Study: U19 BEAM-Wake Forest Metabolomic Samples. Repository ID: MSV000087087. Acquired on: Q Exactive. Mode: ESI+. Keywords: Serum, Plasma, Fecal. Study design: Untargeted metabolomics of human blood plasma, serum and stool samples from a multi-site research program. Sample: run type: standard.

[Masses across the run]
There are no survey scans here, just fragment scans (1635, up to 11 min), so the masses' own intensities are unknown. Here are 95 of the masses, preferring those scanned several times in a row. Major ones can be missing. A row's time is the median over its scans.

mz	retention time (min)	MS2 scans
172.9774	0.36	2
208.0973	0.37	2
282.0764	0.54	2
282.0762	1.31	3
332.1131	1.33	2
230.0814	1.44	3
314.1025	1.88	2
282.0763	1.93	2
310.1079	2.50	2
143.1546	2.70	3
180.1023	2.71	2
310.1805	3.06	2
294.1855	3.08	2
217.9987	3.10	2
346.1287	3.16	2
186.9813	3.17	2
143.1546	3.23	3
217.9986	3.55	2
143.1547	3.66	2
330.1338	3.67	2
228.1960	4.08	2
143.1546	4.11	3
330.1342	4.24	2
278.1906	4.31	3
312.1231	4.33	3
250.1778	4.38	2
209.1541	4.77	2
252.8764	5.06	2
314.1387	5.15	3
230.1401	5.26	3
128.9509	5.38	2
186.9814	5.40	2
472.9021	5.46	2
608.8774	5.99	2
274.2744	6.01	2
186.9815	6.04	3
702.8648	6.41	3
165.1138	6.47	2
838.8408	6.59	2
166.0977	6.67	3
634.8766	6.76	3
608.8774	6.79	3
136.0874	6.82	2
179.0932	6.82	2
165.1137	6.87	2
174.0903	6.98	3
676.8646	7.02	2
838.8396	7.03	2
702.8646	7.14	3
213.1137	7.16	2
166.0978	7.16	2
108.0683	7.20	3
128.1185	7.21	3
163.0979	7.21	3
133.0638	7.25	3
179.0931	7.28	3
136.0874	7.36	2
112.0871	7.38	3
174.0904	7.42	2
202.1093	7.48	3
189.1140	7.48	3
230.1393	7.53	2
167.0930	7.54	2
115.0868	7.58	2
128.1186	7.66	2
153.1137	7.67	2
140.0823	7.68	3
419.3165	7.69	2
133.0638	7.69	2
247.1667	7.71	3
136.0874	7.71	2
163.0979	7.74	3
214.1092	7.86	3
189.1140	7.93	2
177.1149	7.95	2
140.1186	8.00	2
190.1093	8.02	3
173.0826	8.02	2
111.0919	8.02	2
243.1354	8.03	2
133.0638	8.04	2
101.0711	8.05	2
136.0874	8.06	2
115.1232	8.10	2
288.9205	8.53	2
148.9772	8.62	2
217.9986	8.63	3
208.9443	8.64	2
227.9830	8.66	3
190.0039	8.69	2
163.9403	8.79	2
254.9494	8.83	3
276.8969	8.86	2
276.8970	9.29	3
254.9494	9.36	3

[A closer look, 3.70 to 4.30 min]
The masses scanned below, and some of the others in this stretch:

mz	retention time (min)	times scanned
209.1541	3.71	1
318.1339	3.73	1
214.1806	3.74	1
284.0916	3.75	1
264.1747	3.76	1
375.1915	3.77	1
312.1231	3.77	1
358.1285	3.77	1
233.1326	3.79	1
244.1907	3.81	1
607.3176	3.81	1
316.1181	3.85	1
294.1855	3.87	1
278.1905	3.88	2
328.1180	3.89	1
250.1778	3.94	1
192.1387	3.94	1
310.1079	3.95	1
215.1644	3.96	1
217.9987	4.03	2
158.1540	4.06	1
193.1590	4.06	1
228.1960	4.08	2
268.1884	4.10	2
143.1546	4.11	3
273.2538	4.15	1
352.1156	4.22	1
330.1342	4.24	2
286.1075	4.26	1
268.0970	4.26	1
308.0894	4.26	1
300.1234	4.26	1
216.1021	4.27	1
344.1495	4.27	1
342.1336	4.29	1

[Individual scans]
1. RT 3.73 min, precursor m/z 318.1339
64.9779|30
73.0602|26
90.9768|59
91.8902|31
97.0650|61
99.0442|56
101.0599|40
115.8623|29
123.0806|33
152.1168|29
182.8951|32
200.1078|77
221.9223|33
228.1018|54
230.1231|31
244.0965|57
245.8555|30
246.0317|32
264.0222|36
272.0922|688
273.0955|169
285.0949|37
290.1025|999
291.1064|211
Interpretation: Likely formula C17H19NO5 ([M+H]+, ion C17H20NO5+). (p = 0.85).
Annotated peaks:
290.1025: C15H16NO5+ (loss of C2H4)
272.0922: C15H14NO4+ (loss of C2H6O)
244.0965: C14H14NO3+ (loss of C3H6O2)
228.1018: C14H14NO2+ (loss of C3H6O3)
200.1078: C13H14NO+ (loss of C4H6O4)
101.0599: C5H9O2+
99.0442: C5H7O2+
97.0650: C6H9O+

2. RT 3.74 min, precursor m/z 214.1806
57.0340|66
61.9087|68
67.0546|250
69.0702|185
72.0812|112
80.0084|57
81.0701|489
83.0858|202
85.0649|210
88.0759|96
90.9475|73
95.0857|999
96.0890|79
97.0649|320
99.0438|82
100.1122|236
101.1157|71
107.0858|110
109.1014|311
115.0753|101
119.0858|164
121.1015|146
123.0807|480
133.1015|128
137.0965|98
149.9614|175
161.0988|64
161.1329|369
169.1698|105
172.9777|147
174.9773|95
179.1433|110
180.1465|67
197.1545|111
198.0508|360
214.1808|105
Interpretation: Composition C12H24NO2+; not identified further. (p = 0.93).
Annotated peaks:
214.1808: C12H24NO2+ precursor
197.1545: C12H21O2+ (loss of NH3)
179.1433: C12H19O+ (loss of H2O + NH3)
161.1329: C12H17+ (loss of 2 H2O + NH3)
137.0965: C9H13O+
133.1015: C10H13+
121.1015: C9H13+
119.0858: C9H11+
115.0753: C6H11O2+ (loss of C6H13N)
109.1014: C8H13+ (loss of C4H11NO2)
107.0858: C8H11+
99.0438: C5H7O2+ (loss of C7H17N)
97.0649: C6H9O+ (loss of C6H15NO)
95.0857: C7H11+ (loss of C5H13NO2)
85.0649: C5H9O+ (loss of C7H15NO)
83.0858: C6H11+ (loss of C6H13NO2)
81.0701: C6H9+ (loss of C6H15NO2)
69.0702: C5H9+ (loss of C7H15NO2)
67.0546: C5H7+ (loss of C7H17NO2)
57.0340: C3H5O+ (loss of C9H19NO)

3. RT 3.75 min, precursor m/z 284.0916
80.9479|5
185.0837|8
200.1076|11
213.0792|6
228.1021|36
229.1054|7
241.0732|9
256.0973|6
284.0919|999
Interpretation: Best ion formula, uncertain: C16H14NO4+. (p = 0.68).
Annotated peaks:
284.0919: C16H14NO4+ precursor
256.0973: C15H14NO3+ (loss of CO)
241.0732: C14H11NO3+•
228.1021: C14H14NO2+ (loss of C2O2)
213.0792: C13H11NO2+•
200.1076: C13H14NO+ (loss of C3O3)
185.0837: C12H11NO+•

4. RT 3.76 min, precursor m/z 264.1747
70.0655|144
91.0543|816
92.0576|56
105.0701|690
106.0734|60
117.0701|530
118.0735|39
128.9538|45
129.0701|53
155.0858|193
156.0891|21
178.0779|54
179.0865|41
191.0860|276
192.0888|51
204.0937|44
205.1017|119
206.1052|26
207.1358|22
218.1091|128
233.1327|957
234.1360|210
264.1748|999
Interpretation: [M+H]+ of C19H21N, probably Nortriptyline, CNCCC=C1c2ccccc2CCc2ccccc21. (p = 0.74). Likely class: Dibenzocycloheptenes.
Candidates for C19H21N [M+H]+, with the chance of each:
0.74 Nortriptyline, CNCCC=C1c2ccccc2CCc2ccccc21
0.26 not listed
Annotated peaks:
264.1748: C19H22N+ precursor
233.1327: C18H17+ (loss of CH5N)
218.1091: C17H14+•
205.1017: C16H13+ (loss of C3H9N)
191.0860: C15H11+ (loss of C4H11N)
179.0865: C14H11+ (loss of C5H11N)
155.0858: C12H11+ (loss of C7H11N)
129.0701: C10H9+ (loss of C9H13N)
117.0701: C9H9+ (loss of C10H13N)
105.0701: C8H9+ (loss of C11H13N)
91.0543: C7H7+ benzyl/tropylium
70.0655: C4H8N+ (loss of C15H14)

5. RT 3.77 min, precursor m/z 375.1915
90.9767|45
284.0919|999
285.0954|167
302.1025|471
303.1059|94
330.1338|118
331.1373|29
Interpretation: Best ion formula, uncertain: C20H27N2O5+. Much of the strong signal is not assigned to this ion.

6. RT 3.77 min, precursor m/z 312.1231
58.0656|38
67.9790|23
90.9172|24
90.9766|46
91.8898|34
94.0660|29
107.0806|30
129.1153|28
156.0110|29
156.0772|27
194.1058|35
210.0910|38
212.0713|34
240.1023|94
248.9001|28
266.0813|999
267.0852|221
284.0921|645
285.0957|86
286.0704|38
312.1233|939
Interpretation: Likely formula C18H17NO4 ([M+H]+, ion C18H18NO4+). (p = 0.95).
Annotated peaks:
312.1233: C18H18NO4+ precursor
284.0921: C16H14NO4+ (loss of C2H4)
266.0813: C16H12NO3+ (loss of C2H6O)
240.1023: C15H14NO2+ (loss of C3H4O2)

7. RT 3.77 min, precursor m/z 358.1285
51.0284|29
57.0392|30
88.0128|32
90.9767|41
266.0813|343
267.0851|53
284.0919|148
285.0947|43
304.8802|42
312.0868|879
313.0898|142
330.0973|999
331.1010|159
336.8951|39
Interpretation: Likely formula C19H19NO6 ([M+H]+, ion C19H20NO6+). (p = 0.88).
Candidates for C19H19NO6 [M+H]+, with the chance of each:
0.10 CCOC(=O)c1cn2c(cc1=O)-c1cc3c(cc1CC2)OCC(O)CO3
0.90 not listed
Annotated peaks:
330.0973: C17H16NO6+ (loss of C2H4)
312.0868: C17H14NO5+ (loss of C2H6O)
284.0919: C16H14NO4+ (loss of C3H6O2)
266.0813: C16H12NO3+ (loss of C3H8O3)

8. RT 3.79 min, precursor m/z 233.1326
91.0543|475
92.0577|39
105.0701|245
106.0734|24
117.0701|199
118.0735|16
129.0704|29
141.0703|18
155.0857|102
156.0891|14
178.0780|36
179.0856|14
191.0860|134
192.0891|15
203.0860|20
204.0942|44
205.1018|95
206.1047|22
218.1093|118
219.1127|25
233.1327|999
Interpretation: Composition C18H17+; not identified further. (p = 1.00).
Annotated peaks:
233.1327: C18H17+ precursor
218.1093: C17H14+•
205.1018: C16H13+ (loss of C2H4)
203.0860: C16H11+ (loss of C2H6)
191.0860: C15H11+ (loss of C3H6)
155.0857: C12H11+ (loss of C6H6)
129.0704: C10H9+ (loss of C8H8)
117.0701: C9H9+ (loss of C9H8)
105.0701: C8H9+ (loss of C10H8)
91.0543: C7H7+ (loss of C11H10)

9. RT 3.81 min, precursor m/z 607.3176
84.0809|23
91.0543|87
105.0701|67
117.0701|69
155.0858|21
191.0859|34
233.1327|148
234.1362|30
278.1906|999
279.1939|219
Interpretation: Unassigned.

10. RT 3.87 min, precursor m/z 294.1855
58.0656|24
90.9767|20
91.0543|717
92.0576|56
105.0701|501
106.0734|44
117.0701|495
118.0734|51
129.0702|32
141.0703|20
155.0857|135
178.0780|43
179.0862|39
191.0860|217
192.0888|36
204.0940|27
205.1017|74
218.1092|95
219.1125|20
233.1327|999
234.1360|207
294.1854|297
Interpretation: Composition C20H24NO+; not identified further. (p = 1.00). Likely class: Dibenzocycloheptenes.
Annotated peaks:
294.1854: C20H24NO+ precursor
233.1327: C18H17+ (loss of C2H7NO)
205.1017: C16H13+ (loss of C4H11NO)
191.0860: C15H11+ (loss of C5H13NO)
155.0857: C12H11+ (loss of C8H13NO)
117.0701: C9H9+ (loss of C11H15NO)
105.0701: C8H9+ (loss of C12H15NO)
91.0543: C7H7+

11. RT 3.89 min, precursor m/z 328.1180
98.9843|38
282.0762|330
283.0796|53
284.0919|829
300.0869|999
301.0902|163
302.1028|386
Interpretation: Best ion formula, uncertain: C18H18NO5+. A better scan would help confirm this. (p = 0.72).
Annotated peaks:
302.1028: C16H16NO5+ (loss of C2H2)
300.0869: C16H14NO5+ (loss of C2H4)
284.0919: C16H14NO4+ (loss of C2H4O)
282.0762: C16H12NO4+ (loss of C2H6O)

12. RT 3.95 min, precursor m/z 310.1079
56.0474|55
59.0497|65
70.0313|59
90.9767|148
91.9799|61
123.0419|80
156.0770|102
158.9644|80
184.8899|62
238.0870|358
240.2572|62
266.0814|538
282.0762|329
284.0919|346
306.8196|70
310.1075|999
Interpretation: Losses from the precursor: C2H4 to 282.0762. Formula candidates: C18H16NO4+, score 0.88. Under C18H16NO4+: assigned product ions: 284.0919 C16H14NO4+, 282.0762 C16H12NO4+, 266.0814 C16H12NO3+, 238.0870 C15H12NO2+, 59.0497 C3H7O+.

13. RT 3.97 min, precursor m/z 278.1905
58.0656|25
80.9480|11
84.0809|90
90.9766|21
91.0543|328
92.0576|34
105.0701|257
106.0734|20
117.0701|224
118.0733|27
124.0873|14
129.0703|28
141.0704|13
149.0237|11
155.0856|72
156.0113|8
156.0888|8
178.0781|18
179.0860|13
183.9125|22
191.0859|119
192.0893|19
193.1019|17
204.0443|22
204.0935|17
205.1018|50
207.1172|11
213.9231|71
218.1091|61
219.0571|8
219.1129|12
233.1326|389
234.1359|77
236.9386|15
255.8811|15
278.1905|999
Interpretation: Composition C20H24N+; not identified further. (p = 1.00). Likely class: Dibenzocycloheptenes.
Annotated peaks:
278.1905: C20H24N+ precursor
233.1326: C18H17+ (loss of C2H7N)
218.1091: C17H14+•
205.1018: C16H13+ (loss of C4H11N)
193.1019: C15H13+ (loss of C5H11N)
191.0859: C15H11+ (loss of C5H13N)
155.0856: C12H11+ (loss of C8H13N)
129.0703: C10H9+ (loss of C10H15N)
117.0701: C9H9+ (loss of C11H15N)
105.0701: C8H9+ (loss of C12H15N)
91.0543: C7H7+ (loss of C13H17N)
84.0809: C5H10N+ (loss of C15H14)
58.0656: C3H8N+

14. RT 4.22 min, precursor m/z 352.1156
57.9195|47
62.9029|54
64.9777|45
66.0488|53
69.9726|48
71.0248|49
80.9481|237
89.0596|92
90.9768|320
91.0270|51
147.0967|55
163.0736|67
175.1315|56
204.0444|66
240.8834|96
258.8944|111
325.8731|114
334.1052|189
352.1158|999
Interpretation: Losses from the precursor: H2O to 334.1052.

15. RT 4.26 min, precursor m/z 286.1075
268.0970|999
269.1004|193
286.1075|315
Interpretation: [M+H]+ of C16H15NO4, probably Coumarin 343, O=C(O)c1cc2cc3c4c(c2oc1=O)CCCN4CCC3. (p = 0.82). Likely class: Coumarins and derivatives.
Candidates for C16H15NO4 [M+H]+, with the chance of each:
0.82 Coumarin 343, O=C(O)c1cc2cc3c4c(c2oc1=O)CCCN4CCC3
0.18 not listed
Annotated peaks:
286.1075: C16H16NO4+ precursor
268.0970: C16H14NO3+ (loss of H2O)

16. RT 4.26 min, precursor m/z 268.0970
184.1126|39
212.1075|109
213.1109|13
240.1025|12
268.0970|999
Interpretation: Composition C16H14NO3+; not identified further. (p = 0.99). Likely class: Coumarins and derivatives.
Annotated peaks:
268.0970: C16H14NO3+ precursor
240.1025: C15H14NO2+ (loss of CO)
212.1075: C14H14NO+ (loss of C2O2)
184.1126: C13H14N+ (loss of C3O3)

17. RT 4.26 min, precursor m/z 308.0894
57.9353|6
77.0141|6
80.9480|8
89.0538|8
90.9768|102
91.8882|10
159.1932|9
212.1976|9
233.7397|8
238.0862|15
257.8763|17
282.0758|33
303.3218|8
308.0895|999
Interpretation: Appears at about the same time as scan 15, and together they fit one molecule, C16H15NO4, as [M+H]+ there and [M+Na]+ here. So this ion is probably C16H15NNaO4+.

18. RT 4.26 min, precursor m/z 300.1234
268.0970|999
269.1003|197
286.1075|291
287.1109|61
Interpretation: Likely formula C17H17NO4 ([M+H]+, ion C17H18NO4+). (p = 0.98). Likely class: Coumarins and derivatives.
Candidates for C17H17NO4 [M+H]+, with the chance of each:
0.20 COC(=O)c1cc2cc3c4c(c2oc1=O)CCCN4CCC3 (in silico)
0.80 not listed
Annotated peaks:
286.1075: C16H16NO4+ (loss of CH2)
268.0970: C16H14NO3+ (loss of CH4O)

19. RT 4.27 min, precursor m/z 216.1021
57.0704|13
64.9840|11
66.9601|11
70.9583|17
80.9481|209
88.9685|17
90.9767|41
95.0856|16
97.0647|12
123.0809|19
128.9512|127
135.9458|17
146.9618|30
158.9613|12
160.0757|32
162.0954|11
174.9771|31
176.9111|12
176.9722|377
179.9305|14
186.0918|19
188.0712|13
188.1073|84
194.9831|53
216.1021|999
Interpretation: Best ion formula, uncertain: C13H14NO2+. Another ion of the same compound would help confirm this.

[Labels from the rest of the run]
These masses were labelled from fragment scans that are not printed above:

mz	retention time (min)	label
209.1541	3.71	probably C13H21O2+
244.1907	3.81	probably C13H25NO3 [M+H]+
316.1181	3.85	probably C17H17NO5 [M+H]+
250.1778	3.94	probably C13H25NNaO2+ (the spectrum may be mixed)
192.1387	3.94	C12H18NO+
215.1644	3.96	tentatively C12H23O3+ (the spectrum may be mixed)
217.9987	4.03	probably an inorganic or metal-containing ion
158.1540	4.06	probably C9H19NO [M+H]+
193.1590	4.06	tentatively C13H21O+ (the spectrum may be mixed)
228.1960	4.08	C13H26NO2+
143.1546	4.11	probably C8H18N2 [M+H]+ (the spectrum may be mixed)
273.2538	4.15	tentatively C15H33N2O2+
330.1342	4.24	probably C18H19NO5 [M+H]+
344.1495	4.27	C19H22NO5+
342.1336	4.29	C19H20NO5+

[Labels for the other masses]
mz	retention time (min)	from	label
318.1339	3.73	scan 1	probably C17H19NO5 [M+H]+
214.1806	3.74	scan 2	C12H24NO2+
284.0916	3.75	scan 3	tentatively C16H14NO4+
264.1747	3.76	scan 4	likely Nortriptyline, C19H21N [M+H]+
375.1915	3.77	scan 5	tentatively C20H27N2O5+ (the spectrum may be mixed)
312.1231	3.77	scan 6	probably C18H17NO4 [M+H]+
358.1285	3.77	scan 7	probably C19H19NO6 [M+H]+
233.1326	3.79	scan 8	C18H17+
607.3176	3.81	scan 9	unassigned
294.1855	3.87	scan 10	C20H24NO+
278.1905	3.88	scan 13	C20H24N+
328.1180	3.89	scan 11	tentatively C18H18NO5+
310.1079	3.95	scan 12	unassigned
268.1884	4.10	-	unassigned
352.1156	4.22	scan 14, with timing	probably [M+Na]+ of the molecule that gives 330.1342 (C18H19NO5)
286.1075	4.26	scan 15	likely Coumarin 343, C16H15NO4 [M+H]+, usually a lab contaminant
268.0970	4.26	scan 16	C16H14NO3+
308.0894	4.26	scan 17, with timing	probably [M+Na]+ of the molecule that gives 286.1075 (likely Coumarin 343), usually a lab contaminant
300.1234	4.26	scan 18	probably C17H17NO4 [M+H]+
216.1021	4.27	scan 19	tentatively C13H14NO2+

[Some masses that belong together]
- At 4.24 min, 2 masses probably come from one molecule, C18H19NO5: 330.1342 [M+H]+ and 352.1156 [M+Na]+.
- At 4.26 min, 2 masses probably come from one molecule, likely Coumarin 343 (C16H15NO4), usually a lab contaminant: 286.1075 [M+H]+ and 308.0894 [M+Na]+.